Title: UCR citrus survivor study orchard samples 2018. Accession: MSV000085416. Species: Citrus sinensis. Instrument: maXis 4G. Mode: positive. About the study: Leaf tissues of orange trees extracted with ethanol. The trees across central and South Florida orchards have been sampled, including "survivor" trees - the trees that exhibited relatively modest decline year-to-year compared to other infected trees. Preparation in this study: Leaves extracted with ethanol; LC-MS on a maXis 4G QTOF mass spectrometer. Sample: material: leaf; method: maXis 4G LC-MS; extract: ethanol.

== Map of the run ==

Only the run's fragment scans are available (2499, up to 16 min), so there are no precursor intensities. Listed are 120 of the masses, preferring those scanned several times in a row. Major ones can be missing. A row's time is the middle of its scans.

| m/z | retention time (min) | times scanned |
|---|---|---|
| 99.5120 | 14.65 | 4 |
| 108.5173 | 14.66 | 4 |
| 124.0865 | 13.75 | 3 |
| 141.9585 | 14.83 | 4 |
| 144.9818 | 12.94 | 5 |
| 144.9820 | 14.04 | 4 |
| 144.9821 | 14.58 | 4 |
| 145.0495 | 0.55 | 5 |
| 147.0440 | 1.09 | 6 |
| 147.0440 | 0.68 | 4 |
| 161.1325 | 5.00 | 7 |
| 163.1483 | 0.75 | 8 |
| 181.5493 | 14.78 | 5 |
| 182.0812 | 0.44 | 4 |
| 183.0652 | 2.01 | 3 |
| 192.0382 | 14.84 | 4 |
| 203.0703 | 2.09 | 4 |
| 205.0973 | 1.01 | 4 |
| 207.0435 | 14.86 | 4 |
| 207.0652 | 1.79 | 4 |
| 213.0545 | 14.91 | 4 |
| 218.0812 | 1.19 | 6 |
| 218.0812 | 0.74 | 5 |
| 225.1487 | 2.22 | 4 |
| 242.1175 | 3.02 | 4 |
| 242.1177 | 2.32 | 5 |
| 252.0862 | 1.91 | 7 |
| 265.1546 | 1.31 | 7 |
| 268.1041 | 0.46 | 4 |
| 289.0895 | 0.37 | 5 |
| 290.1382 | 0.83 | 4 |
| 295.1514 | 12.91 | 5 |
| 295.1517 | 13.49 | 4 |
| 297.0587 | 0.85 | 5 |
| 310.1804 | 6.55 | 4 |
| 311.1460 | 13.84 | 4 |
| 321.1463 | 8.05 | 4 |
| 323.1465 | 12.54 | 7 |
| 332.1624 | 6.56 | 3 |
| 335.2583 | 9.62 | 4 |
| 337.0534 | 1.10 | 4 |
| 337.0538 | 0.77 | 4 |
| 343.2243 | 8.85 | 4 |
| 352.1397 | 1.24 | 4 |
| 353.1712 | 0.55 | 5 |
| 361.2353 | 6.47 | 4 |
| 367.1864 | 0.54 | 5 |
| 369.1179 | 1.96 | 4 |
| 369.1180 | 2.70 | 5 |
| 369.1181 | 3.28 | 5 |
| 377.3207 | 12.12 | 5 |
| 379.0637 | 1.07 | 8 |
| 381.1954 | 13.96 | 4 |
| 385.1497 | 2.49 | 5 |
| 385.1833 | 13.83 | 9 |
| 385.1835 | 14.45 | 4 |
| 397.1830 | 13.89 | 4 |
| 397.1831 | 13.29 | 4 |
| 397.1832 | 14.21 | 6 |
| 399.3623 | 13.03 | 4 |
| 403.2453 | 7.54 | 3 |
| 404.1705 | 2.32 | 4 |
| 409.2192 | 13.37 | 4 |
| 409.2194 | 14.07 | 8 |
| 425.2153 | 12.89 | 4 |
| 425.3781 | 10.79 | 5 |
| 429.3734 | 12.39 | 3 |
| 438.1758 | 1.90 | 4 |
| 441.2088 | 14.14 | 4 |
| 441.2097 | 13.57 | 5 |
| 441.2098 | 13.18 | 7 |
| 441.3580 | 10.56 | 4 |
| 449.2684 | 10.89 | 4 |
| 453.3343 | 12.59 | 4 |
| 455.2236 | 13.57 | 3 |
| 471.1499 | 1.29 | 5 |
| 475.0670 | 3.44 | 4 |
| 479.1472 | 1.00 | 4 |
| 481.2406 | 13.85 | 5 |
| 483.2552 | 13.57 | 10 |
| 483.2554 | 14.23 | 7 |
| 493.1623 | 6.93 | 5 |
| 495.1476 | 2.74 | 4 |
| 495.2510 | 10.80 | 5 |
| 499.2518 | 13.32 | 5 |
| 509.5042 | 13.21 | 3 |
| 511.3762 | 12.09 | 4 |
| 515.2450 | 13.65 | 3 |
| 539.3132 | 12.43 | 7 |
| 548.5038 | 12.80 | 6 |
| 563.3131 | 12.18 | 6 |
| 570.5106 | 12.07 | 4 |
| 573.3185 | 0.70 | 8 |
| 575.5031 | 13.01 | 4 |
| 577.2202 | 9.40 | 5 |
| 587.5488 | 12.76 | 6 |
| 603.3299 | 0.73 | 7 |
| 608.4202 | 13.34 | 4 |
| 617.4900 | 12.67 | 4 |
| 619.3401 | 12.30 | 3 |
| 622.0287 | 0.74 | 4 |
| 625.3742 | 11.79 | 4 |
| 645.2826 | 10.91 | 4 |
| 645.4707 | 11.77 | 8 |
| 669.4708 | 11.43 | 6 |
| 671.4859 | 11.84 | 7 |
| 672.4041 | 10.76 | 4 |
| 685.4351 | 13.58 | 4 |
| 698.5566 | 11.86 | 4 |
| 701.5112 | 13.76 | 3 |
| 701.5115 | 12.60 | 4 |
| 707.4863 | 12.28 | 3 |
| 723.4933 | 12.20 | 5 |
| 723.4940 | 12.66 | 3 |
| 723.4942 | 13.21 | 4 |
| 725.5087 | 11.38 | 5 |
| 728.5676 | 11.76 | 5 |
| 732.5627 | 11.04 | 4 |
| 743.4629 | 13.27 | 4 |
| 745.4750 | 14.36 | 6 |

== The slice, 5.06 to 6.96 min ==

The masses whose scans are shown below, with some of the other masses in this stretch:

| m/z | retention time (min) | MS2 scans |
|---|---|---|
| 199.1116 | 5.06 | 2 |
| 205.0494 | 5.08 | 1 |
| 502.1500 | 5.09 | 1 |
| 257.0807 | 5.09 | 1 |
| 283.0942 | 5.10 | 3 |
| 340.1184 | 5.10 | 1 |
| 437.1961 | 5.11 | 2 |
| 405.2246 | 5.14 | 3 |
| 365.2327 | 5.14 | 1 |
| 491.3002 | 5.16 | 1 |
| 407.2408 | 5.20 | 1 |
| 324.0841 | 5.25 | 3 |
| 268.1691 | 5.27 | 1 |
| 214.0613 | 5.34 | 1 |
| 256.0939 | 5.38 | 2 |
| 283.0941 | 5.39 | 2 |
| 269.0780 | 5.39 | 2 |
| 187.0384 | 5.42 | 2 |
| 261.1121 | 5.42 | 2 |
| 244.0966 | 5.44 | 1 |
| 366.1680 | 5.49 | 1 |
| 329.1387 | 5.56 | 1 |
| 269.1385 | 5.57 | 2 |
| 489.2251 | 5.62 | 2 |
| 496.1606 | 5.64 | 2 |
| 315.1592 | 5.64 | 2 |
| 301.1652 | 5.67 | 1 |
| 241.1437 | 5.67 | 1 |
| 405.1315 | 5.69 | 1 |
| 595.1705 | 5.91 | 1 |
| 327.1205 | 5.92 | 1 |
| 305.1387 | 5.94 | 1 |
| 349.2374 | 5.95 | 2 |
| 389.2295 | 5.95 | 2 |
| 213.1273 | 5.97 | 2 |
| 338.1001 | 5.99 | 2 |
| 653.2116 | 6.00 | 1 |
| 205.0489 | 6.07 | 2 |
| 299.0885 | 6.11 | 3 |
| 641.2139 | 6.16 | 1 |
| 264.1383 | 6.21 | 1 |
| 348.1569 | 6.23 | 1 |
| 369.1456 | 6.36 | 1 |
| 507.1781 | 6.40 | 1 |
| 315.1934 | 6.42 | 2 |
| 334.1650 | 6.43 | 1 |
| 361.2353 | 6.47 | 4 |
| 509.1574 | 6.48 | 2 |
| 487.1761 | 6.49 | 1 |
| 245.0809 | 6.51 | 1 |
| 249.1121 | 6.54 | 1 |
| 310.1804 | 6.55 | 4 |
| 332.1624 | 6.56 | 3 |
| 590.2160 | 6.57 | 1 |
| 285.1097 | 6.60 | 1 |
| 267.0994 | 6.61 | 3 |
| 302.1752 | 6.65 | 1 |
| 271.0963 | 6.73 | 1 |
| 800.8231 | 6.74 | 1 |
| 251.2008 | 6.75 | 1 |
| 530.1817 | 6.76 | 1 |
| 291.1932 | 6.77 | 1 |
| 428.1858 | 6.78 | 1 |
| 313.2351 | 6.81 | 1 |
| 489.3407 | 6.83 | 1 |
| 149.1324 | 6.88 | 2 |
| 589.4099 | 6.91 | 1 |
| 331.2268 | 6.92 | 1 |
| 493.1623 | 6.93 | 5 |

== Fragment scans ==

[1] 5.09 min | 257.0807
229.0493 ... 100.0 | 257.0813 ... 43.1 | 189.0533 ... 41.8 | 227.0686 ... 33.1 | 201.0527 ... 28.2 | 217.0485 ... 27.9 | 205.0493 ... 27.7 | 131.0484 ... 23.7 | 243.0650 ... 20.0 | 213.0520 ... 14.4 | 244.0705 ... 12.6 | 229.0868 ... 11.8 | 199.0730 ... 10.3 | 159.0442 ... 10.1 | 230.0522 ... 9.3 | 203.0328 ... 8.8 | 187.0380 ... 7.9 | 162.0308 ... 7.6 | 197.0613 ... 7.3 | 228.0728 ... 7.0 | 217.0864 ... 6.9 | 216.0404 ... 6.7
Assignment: Ion formula C15H13O4+; adduct and structure open. (p = 1.00). Class: Coumarins and derivatives.
Peak assignments:
  131.0484 C9H7O+
  159.0442 C10H7O2+ loss of C5H6O2
  187.0380 C11H7O3+ loss of C4H6O
  203.0328 C11H7O4+ loss of C4H6
  205.0493 C11H9O4+ loss of C4H4
  217.0485 C12H9O4+ loss of C3H4
  229.0493 C13H9O4+ loss of C2H4
  243.0650 C14H11O4+ loss of CH2
  257.0813 C15H13O4+ (precursor)

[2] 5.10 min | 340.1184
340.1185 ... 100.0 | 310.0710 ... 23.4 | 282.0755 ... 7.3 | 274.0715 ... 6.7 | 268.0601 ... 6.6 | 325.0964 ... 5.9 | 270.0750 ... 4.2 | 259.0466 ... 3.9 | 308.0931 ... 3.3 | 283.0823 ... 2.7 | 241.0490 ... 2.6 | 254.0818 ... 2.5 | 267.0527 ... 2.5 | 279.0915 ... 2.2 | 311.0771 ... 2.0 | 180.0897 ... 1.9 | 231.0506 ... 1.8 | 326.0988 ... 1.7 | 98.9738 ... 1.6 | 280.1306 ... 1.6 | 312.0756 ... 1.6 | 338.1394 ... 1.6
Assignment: Likely formula C19H17NO5 ([M+H]+, ion C19H18NO5+). (p = 0.88).
Peak assignments:
  241.0490 C14H9O4+ loss of C5H9NO
  259.0466 C13H9NO5+•
  267.0527 C15H9NO4+•
  268.0601 C15H10NO4+ loss of C4H8O
  270.0750 C15H12NO4+ loss of C4H6O
  274.0715 C14H12NO5+ loss of C5H6
  282.0755 C16H12NO4+ loss of C3H6O
  310.0710 C17H12NO5+ loss of C2H6
  340.1185 C19H18NO5+ (precursor)

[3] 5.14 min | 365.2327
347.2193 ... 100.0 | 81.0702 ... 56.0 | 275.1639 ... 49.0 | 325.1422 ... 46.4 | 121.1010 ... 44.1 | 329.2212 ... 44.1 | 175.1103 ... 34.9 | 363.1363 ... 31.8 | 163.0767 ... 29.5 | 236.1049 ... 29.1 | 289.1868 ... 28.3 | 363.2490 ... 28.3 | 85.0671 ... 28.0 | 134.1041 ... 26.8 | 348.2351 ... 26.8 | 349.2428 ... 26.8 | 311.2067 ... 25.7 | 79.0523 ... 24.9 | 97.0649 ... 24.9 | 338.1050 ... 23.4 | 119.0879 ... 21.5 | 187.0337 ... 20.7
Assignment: Ion formula C21H33O5+; adduct and structure open. Some main peaks are unassigned, so the spectrum may be mixed.

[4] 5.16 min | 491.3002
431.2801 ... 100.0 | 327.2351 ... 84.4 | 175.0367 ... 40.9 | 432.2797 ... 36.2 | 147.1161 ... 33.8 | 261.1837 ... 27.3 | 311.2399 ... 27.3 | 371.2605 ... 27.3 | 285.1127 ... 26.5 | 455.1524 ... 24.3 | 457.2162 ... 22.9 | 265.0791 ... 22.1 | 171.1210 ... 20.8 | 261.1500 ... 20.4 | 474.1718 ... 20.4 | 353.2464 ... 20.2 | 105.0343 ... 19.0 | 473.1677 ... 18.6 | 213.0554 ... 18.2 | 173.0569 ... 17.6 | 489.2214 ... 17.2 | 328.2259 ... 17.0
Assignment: By mass alone: 147.1161 C11H15+.

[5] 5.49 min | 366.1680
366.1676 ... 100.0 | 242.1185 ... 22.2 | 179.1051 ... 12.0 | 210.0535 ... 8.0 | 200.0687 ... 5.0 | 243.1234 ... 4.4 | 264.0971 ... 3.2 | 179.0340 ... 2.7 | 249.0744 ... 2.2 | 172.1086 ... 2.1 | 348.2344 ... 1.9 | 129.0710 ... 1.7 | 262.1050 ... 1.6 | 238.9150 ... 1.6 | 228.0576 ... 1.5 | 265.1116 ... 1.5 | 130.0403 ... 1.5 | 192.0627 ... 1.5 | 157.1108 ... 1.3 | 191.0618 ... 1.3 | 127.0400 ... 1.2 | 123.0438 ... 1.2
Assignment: Best ion formula, uncertain: C20H25NNaO4+.

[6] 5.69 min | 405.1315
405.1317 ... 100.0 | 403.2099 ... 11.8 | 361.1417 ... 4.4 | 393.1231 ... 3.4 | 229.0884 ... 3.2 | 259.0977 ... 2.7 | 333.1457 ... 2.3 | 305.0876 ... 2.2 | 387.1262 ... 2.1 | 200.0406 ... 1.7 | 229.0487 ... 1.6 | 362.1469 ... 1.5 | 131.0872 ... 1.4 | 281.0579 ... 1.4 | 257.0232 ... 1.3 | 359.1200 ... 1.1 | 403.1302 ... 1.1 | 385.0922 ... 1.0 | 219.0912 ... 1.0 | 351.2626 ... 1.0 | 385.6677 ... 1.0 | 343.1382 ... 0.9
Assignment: Best ion formula, uncertain: C22H22NaO6+. This ion alone may not settle the call.

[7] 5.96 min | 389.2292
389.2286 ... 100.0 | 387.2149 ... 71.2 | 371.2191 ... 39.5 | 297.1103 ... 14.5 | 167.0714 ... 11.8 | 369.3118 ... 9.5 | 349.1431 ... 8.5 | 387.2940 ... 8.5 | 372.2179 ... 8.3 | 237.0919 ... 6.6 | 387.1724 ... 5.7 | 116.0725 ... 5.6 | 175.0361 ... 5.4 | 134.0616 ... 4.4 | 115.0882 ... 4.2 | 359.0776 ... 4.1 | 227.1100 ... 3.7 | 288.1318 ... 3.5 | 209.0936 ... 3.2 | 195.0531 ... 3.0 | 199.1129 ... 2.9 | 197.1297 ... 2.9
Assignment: Best ion formula, uncertain: C21H34NaO5+.

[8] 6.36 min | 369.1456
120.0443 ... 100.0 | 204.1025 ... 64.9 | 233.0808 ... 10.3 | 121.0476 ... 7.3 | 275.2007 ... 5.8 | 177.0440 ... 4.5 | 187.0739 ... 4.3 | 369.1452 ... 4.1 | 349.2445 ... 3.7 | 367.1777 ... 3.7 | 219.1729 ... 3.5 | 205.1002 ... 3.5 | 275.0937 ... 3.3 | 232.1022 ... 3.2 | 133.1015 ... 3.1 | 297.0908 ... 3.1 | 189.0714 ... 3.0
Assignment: Likely formula C20H20N2O5 ([M+H]+, ion C20H21N2O5+). (p = 0.74).
Peak assignments:
  120.0443 C7H6NO+
  204.1025 C12H14NO2+
  233.0808 C13H13O4+
  369.1452 C20H21N2O5+ (precursor)

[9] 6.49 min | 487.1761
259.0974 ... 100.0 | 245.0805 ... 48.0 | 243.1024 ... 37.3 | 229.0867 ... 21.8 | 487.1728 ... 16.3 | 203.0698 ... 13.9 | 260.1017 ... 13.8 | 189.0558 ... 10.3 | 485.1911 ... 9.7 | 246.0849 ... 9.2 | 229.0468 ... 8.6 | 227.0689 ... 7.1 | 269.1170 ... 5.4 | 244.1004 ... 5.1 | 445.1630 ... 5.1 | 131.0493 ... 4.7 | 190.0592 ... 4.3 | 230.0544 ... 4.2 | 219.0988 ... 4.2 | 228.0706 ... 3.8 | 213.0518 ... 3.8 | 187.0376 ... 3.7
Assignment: Best ion formula, uncertain: C29H27O7+. This ion alone may not settle the call.

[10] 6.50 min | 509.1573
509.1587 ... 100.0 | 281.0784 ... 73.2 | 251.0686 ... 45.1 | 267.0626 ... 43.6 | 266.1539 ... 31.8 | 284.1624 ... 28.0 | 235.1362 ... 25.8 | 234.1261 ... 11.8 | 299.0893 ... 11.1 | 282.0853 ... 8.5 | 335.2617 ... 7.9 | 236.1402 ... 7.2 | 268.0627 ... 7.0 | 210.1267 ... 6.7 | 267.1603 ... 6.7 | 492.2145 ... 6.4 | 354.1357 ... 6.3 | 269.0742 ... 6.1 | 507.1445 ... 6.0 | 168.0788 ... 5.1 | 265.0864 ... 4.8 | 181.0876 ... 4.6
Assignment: Best ion formula, uncertain: C29H26NaO7+. This scan alone may not settle the call.

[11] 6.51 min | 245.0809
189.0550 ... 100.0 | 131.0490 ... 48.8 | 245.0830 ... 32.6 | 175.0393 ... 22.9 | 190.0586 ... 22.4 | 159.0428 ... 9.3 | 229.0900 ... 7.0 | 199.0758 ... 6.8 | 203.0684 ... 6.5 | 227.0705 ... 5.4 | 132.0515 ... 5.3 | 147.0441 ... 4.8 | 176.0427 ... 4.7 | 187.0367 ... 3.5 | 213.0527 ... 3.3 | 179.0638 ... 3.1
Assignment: Likely formula C14H12O4 ([M+H]+, ion C14H13O4+). (p = 0.73). Class: Coumarins and derivatives.
Peak assignments:
  131.0490 C9H7O+
  147.0441 C9H7O2+ loss of C5H6O2
  159.0428 C10H7O2+ loss of C4H6O2
  175.0393 C10H7O3+ loss of C4H6O
  189.0550 C11H9O3+ loss of C3H4O
  199.0758 C13H11O2+ loss of CH2O2
  227.0705 C14H11O3+ loss of H2O
  245.0830 C14H13O4+ (precursor)

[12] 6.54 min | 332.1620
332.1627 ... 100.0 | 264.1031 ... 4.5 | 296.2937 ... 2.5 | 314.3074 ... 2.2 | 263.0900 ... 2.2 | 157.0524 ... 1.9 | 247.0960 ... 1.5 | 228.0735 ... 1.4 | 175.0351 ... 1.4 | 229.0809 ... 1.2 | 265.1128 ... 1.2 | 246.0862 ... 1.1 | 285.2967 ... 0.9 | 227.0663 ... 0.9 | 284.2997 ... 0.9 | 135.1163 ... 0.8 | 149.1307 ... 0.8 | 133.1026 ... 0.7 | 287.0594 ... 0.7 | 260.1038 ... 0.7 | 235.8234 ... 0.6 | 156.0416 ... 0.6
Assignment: Ion formula C20H23NNaO2+; adduct and structure open. This ion alone may not settle the call.

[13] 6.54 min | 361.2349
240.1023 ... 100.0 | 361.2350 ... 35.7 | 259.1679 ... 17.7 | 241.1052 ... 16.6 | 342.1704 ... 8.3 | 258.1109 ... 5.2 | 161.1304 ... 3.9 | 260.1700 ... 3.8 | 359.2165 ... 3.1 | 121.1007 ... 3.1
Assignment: Likely formula C20H34O4 ([M+Na]+, ion C20H34NaO4+). Some main peaks are unassigned, so the spectrum may be mixed.

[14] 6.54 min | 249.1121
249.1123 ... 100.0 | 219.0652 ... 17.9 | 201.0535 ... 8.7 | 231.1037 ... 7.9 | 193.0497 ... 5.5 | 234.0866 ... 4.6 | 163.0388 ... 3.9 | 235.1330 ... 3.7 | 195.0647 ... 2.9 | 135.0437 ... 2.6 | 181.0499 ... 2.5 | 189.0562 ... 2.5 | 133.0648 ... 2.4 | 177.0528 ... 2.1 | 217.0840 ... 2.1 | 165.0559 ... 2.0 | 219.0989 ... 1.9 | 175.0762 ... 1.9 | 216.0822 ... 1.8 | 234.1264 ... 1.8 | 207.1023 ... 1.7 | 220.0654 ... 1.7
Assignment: Ion formula C14H17O4+; adduct and structure open. This scan alone may not settle the call. (p = 0.96).
Peak assignments:
  133.0648 C9H9O+
  135.0437 C8H7O2+
  163.0388 C9H7O3+ loss of C5H10O
  181.0499 C9H9O4+ loss of C5H8
  193.0497 C10H9O4+ loss of C4H8
  195.0647 C10H11O4+ loss of C4H6
  201.0535 C12H9O3+
  219.0652 C12H11O4+ loss of C2H6
  249.1123 C14H17O4+ (precursor)

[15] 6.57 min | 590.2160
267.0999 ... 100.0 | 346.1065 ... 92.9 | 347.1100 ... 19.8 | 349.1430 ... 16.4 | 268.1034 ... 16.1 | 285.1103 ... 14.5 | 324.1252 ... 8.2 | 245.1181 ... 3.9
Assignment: Best ion formula, uncertain: C34H33NNaO7+.

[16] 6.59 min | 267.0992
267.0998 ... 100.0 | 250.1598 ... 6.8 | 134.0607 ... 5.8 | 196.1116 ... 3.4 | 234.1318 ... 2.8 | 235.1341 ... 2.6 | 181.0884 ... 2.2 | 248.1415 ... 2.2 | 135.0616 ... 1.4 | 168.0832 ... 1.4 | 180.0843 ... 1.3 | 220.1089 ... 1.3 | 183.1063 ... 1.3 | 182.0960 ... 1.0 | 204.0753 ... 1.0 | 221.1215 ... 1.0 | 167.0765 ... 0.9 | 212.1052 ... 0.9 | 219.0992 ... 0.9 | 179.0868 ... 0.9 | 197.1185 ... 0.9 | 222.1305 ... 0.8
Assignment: Best ion formula, uncertain: C15H16NaO3+. This ion alone may not settle the call.

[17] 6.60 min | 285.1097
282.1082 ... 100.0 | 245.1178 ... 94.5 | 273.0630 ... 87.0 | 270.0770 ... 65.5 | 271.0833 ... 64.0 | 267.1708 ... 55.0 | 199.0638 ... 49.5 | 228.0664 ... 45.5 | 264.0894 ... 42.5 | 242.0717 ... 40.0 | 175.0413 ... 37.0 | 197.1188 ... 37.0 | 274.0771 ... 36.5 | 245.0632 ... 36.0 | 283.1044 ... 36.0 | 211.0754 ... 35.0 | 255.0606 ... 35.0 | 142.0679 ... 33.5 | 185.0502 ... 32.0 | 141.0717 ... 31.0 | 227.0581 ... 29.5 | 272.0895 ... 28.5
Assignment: Best ion formula, uncertain: C15H18NaO4+. This scan alone may not settle the call. Some main peaks are unassigned, so the spectrum may be mixed.

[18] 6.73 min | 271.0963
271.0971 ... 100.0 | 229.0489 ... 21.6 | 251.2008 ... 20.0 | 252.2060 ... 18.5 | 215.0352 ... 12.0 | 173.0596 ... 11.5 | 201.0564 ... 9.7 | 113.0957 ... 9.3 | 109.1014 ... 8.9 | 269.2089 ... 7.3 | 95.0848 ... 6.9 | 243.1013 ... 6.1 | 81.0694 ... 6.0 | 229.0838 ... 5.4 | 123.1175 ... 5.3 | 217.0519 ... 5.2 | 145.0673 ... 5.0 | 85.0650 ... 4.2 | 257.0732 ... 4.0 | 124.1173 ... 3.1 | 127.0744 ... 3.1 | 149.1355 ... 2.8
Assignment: Ion formula C16H15O4+; adduct and structure open.

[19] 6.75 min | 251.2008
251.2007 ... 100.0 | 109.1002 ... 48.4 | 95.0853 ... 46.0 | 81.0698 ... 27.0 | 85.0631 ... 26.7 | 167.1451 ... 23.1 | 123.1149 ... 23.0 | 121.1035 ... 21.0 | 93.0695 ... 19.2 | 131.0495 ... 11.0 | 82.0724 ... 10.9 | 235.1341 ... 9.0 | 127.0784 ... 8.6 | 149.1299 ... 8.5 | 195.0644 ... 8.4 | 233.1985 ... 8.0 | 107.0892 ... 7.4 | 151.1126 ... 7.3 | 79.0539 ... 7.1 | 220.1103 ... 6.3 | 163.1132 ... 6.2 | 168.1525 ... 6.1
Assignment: Ion formula C16H27O2+; adduct and structure open. This scan alone may not settle the call.

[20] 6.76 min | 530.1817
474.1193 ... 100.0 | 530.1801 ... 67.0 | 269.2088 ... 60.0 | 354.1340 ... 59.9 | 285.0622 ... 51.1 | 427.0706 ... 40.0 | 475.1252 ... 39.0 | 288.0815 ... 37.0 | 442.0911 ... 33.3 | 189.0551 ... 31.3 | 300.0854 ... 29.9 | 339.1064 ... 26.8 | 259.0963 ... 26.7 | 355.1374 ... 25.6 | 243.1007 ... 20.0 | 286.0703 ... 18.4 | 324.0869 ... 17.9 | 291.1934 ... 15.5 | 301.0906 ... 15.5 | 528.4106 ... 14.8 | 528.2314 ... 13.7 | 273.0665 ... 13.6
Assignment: Tentatively COc1cc2oc(=O)ccc2cc1C(C=C(C)C)c1c(OC)cc2[nH]c3c(OC)c(O)ccc3c(=O)c2c1O or a related isomer (C30H27NO8, [M+H]+). (p = 0.51). Class: Quinolines and derivatives.
Peak assignments:
  189.0551 C11H9O3+
  243.1007 C15H15O3+
  259.0963 C15H15O4+
  285.0622 C15H11NO5+•
  286.0703 C15H12NO5+
  300.0854 C16H14NO5+
  301.0906 C13H17O8+
  324.0869 C18H14NO5+
  339.1064 C16H19O8+
  354.1340 C20H20NO5+
  442.0911 C25H16NO7+ loss of C5H12O
  474.1193 C26H20NO8+ loss of C4H8
  530.1801 C30H28NO8+ (precursor)

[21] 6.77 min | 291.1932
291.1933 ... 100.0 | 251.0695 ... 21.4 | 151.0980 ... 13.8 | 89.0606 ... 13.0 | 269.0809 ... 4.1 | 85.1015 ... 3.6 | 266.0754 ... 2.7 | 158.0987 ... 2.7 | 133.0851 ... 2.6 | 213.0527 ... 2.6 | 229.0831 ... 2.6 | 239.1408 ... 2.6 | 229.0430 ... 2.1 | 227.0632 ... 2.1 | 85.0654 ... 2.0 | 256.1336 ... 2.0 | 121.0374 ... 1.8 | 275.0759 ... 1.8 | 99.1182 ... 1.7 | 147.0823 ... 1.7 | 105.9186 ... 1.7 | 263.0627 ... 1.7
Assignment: By mass alone: 151.0980 C7H11N4+, 85.1015 C6H13+.

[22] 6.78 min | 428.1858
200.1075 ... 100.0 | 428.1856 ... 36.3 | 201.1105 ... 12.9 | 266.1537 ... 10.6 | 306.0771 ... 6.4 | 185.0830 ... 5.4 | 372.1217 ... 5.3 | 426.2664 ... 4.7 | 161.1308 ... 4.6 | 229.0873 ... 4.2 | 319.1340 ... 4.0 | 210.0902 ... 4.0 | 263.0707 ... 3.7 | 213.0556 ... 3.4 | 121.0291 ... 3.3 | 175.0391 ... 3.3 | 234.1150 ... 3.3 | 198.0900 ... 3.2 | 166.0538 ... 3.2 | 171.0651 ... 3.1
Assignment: Best ion formula, uncertain: C27H26NO4+. (p = 0.51).
Peak assignments:
  200.1075 C13H14NO+
  266.1537 C18H20NO+
  372.1217 C23H18NO4+ loss of C4H8
  428.1856 C27H26NO4+ (precursor)

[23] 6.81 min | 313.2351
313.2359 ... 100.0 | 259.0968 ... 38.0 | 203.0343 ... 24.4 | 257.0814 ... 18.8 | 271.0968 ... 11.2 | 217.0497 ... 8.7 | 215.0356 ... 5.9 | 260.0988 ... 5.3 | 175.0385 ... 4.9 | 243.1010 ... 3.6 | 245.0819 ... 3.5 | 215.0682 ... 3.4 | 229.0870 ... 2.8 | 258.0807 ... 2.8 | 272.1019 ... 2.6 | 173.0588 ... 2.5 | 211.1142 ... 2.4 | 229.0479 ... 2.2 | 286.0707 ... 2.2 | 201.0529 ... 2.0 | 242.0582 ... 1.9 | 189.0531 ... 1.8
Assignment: Best ion formula, uncertain: C16H34NaO4+. This ion alone may not settle the call.

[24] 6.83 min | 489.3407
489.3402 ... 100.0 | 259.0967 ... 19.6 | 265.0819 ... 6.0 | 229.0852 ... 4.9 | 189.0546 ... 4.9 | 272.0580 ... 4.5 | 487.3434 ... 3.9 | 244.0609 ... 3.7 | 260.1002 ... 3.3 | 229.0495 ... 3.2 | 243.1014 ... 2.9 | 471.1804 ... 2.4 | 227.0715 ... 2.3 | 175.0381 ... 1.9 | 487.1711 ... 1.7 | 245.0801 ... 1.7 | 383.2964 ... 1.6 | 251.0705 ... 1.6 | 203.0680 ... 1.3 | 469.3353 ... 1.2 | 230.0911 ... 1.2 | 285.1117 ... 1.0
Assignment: Best ion formula, uncertain: C24H50NaO8+. This ion alone may not settle the call.

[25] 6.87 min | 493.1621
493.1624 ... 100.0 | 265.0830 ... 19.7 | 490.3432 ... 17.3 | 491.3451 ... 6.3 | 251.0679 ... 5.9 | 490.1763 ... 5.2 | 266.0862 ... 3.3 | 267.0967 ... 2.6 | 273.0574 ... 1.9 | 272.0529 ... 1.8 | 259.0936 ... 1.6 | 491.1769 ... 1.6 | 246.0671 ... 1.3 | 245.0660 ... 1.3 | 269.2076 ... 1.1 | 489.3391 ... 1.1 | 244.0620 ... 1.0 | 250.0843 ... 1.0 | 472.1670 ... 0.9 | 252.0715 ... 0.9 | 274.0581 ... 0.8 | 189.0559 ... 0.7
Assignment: Likely formula C29H26O6 ([M+Na]+, ion C29H26NaO6+).

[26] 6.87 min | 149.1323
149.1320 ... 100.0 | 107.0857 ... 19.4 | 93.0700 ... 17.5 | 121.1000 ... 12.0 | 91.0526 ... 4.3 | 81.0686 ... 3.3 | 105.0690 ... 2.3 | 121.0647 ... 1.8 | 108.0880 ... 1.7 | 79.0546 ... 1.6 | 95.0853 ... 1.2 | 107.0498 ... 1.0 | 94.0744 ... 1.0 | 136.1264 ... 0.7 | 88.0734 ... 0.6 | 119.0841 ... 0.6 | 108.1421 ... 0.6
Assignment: Ion formula C11H17+; adduct and structure open. This scan alone may not settle the call. (p = 0.98).
Peak assignments:
  79.0546 C6H7+ loss of C5H10
  93.0700 C7H9+ loss of C4H8
  95.0853 C7H11+ loss of C4H6
  105.0690 C8H9+ loss of C3H8
  107.0857 C8H11+ loss of C3H6
  121.1000 C9H13+ loss of C2H4
  149.1320 C11H17+ (precursor)

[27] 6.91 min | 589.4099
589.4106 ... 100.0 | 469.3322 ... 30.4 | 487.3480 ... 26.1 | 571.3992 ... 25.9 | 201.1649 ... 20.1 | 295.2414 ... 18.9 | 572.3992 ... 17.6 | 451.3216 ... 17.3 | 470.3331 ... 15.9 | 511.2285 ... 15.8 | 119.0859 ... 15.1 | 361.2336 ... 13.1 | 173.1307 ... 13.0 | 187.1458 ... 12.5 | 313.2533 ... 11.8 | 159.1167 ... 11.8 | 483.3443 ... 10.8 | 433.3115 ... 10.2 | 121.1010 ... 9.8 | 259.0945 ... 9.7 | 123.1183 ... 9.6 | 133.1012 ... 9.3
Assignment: Best ion formula, uncertain: C35H57O7+. This scan alone may not settle the call.

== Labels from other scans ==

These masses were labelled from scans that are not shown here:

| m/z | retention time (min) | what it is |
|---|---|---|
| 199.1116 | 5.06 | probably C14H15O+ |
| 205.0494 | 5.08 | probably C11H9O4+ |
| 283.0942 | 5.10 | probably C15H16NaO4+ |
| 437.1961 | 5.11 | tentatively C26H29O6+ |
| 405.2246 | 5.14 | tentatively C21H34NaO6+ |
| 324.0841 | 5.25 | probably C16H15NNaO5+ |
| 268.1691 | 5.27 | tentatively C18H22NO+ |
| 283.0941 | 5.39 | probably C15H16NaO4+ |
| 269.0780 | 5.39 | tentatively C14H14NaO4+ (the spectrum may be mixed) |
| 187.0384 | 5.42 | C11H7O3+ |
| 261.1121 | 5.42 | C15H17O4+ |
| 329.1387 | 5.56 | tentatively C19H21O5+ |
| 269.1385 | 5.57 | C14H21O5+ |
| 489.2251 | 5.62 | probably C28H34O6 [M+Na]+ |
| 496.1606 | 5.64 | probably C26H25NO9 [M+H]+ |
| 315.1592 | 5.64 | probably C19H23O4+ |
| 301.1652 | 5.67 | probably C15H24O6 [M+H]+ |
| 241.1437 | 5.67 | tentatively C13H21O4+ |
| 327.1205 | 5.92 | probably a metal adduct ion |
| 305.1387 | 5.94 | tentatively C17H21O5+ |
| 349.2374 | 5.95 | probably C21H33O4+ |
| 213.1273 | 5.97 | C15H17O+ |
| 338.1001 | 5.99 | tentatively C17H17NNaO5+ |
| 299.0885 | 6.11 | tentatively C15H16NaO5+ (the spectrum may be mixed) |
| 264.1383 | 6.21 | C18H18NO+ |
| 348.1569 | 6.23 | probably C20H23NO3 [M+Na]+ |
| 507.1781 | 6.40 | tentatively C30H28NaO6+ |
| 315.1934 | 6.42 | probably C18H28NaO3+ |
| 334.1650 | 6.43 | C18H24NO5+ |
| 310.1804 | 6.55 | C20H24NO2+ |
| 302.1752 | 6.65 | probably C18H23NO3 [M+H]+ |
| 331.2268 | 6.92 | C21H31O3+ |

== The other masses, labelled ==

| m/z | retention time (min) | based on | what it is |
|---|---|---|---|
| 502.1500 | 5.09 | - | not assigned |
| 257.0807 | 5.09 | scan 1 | C15H13O4+ |
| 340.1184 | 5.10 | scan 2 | probably C19H17NO5 [M+H]+ |
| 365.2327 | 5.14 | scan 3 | probably C21H33O5+ (the spectrum may be mixed) |
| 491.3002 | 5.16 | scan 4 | not assigned |
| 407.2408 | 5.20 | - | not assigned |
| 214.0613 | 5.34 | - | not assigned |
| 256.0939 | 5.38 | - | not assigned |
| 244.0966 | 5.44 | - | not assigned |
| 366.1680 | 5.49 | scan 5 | tentatively C20H25NNaO4+ |
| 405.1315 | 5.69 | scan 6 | tentatively C22H22NaO6+ |
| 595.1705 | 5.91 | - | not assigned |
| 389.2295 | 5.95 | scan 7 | tentatively C21H34NaO5+ |
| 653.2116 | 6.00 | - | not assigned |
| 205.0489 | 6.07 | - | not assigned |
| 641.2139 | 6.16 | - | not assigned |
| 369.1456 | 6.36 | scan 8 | probably C20H20N2O5 [M+H]+ |
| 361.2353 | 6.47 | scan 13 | probably C20H34O4 [M+Na]+ (the spectrum may be mixed) |
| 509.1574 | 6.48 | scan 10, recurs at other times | tentatively C29H26NaO7+ (perhaps background, or a peak's tail) |
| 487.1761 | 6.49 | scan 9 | tentatively C29H27O7+ |
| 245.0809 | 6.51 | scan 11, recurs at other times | probably C14H12O4 [M+H]+ (perhaps background, or a peak's tail) |
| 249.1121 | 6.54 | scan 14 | probably C14H17O4+ |
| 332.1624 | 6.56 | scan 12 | probably C20H23NNaO2+ |
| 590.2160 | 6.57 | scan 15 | tentatively C34H33NNaO7+ |
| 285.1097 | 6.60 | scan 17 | tentatively C15H18NaO4+ (the spectrum may be mixed) |
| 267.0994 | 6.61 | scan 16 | tentatively C15H16NaO3+ |
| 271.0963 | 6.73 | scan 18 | probably C16H15O4+ |
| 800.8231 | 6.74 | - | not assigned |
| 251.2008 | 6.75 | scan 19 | probably C16H27O2+ |
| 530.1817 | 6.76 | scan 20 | tentatively COc1cc2oc(=O)ccc2cc1C(C=C(C)C)c1c(OC)cc2[nH]c3c(OC)c(O)ccc3c(=O)c2c1O or an isomer, C30H27NO8 [M+H]+ |
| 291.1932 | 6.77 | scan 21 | not assigned |
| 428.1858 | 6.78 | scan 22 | tentatively C27H26NO4+ |
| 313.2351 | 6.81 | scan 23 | tentatively C16H34NaO4+ |
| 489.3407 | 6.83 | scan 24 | tentatively C24H50NaO8+ |
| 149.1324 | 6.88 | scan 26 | probably C11H17+ |
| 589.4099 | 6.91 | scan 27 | tentatively C35H57O7+ |
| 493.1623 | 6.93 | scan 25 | probably C29H26O6 [M+Na]+ |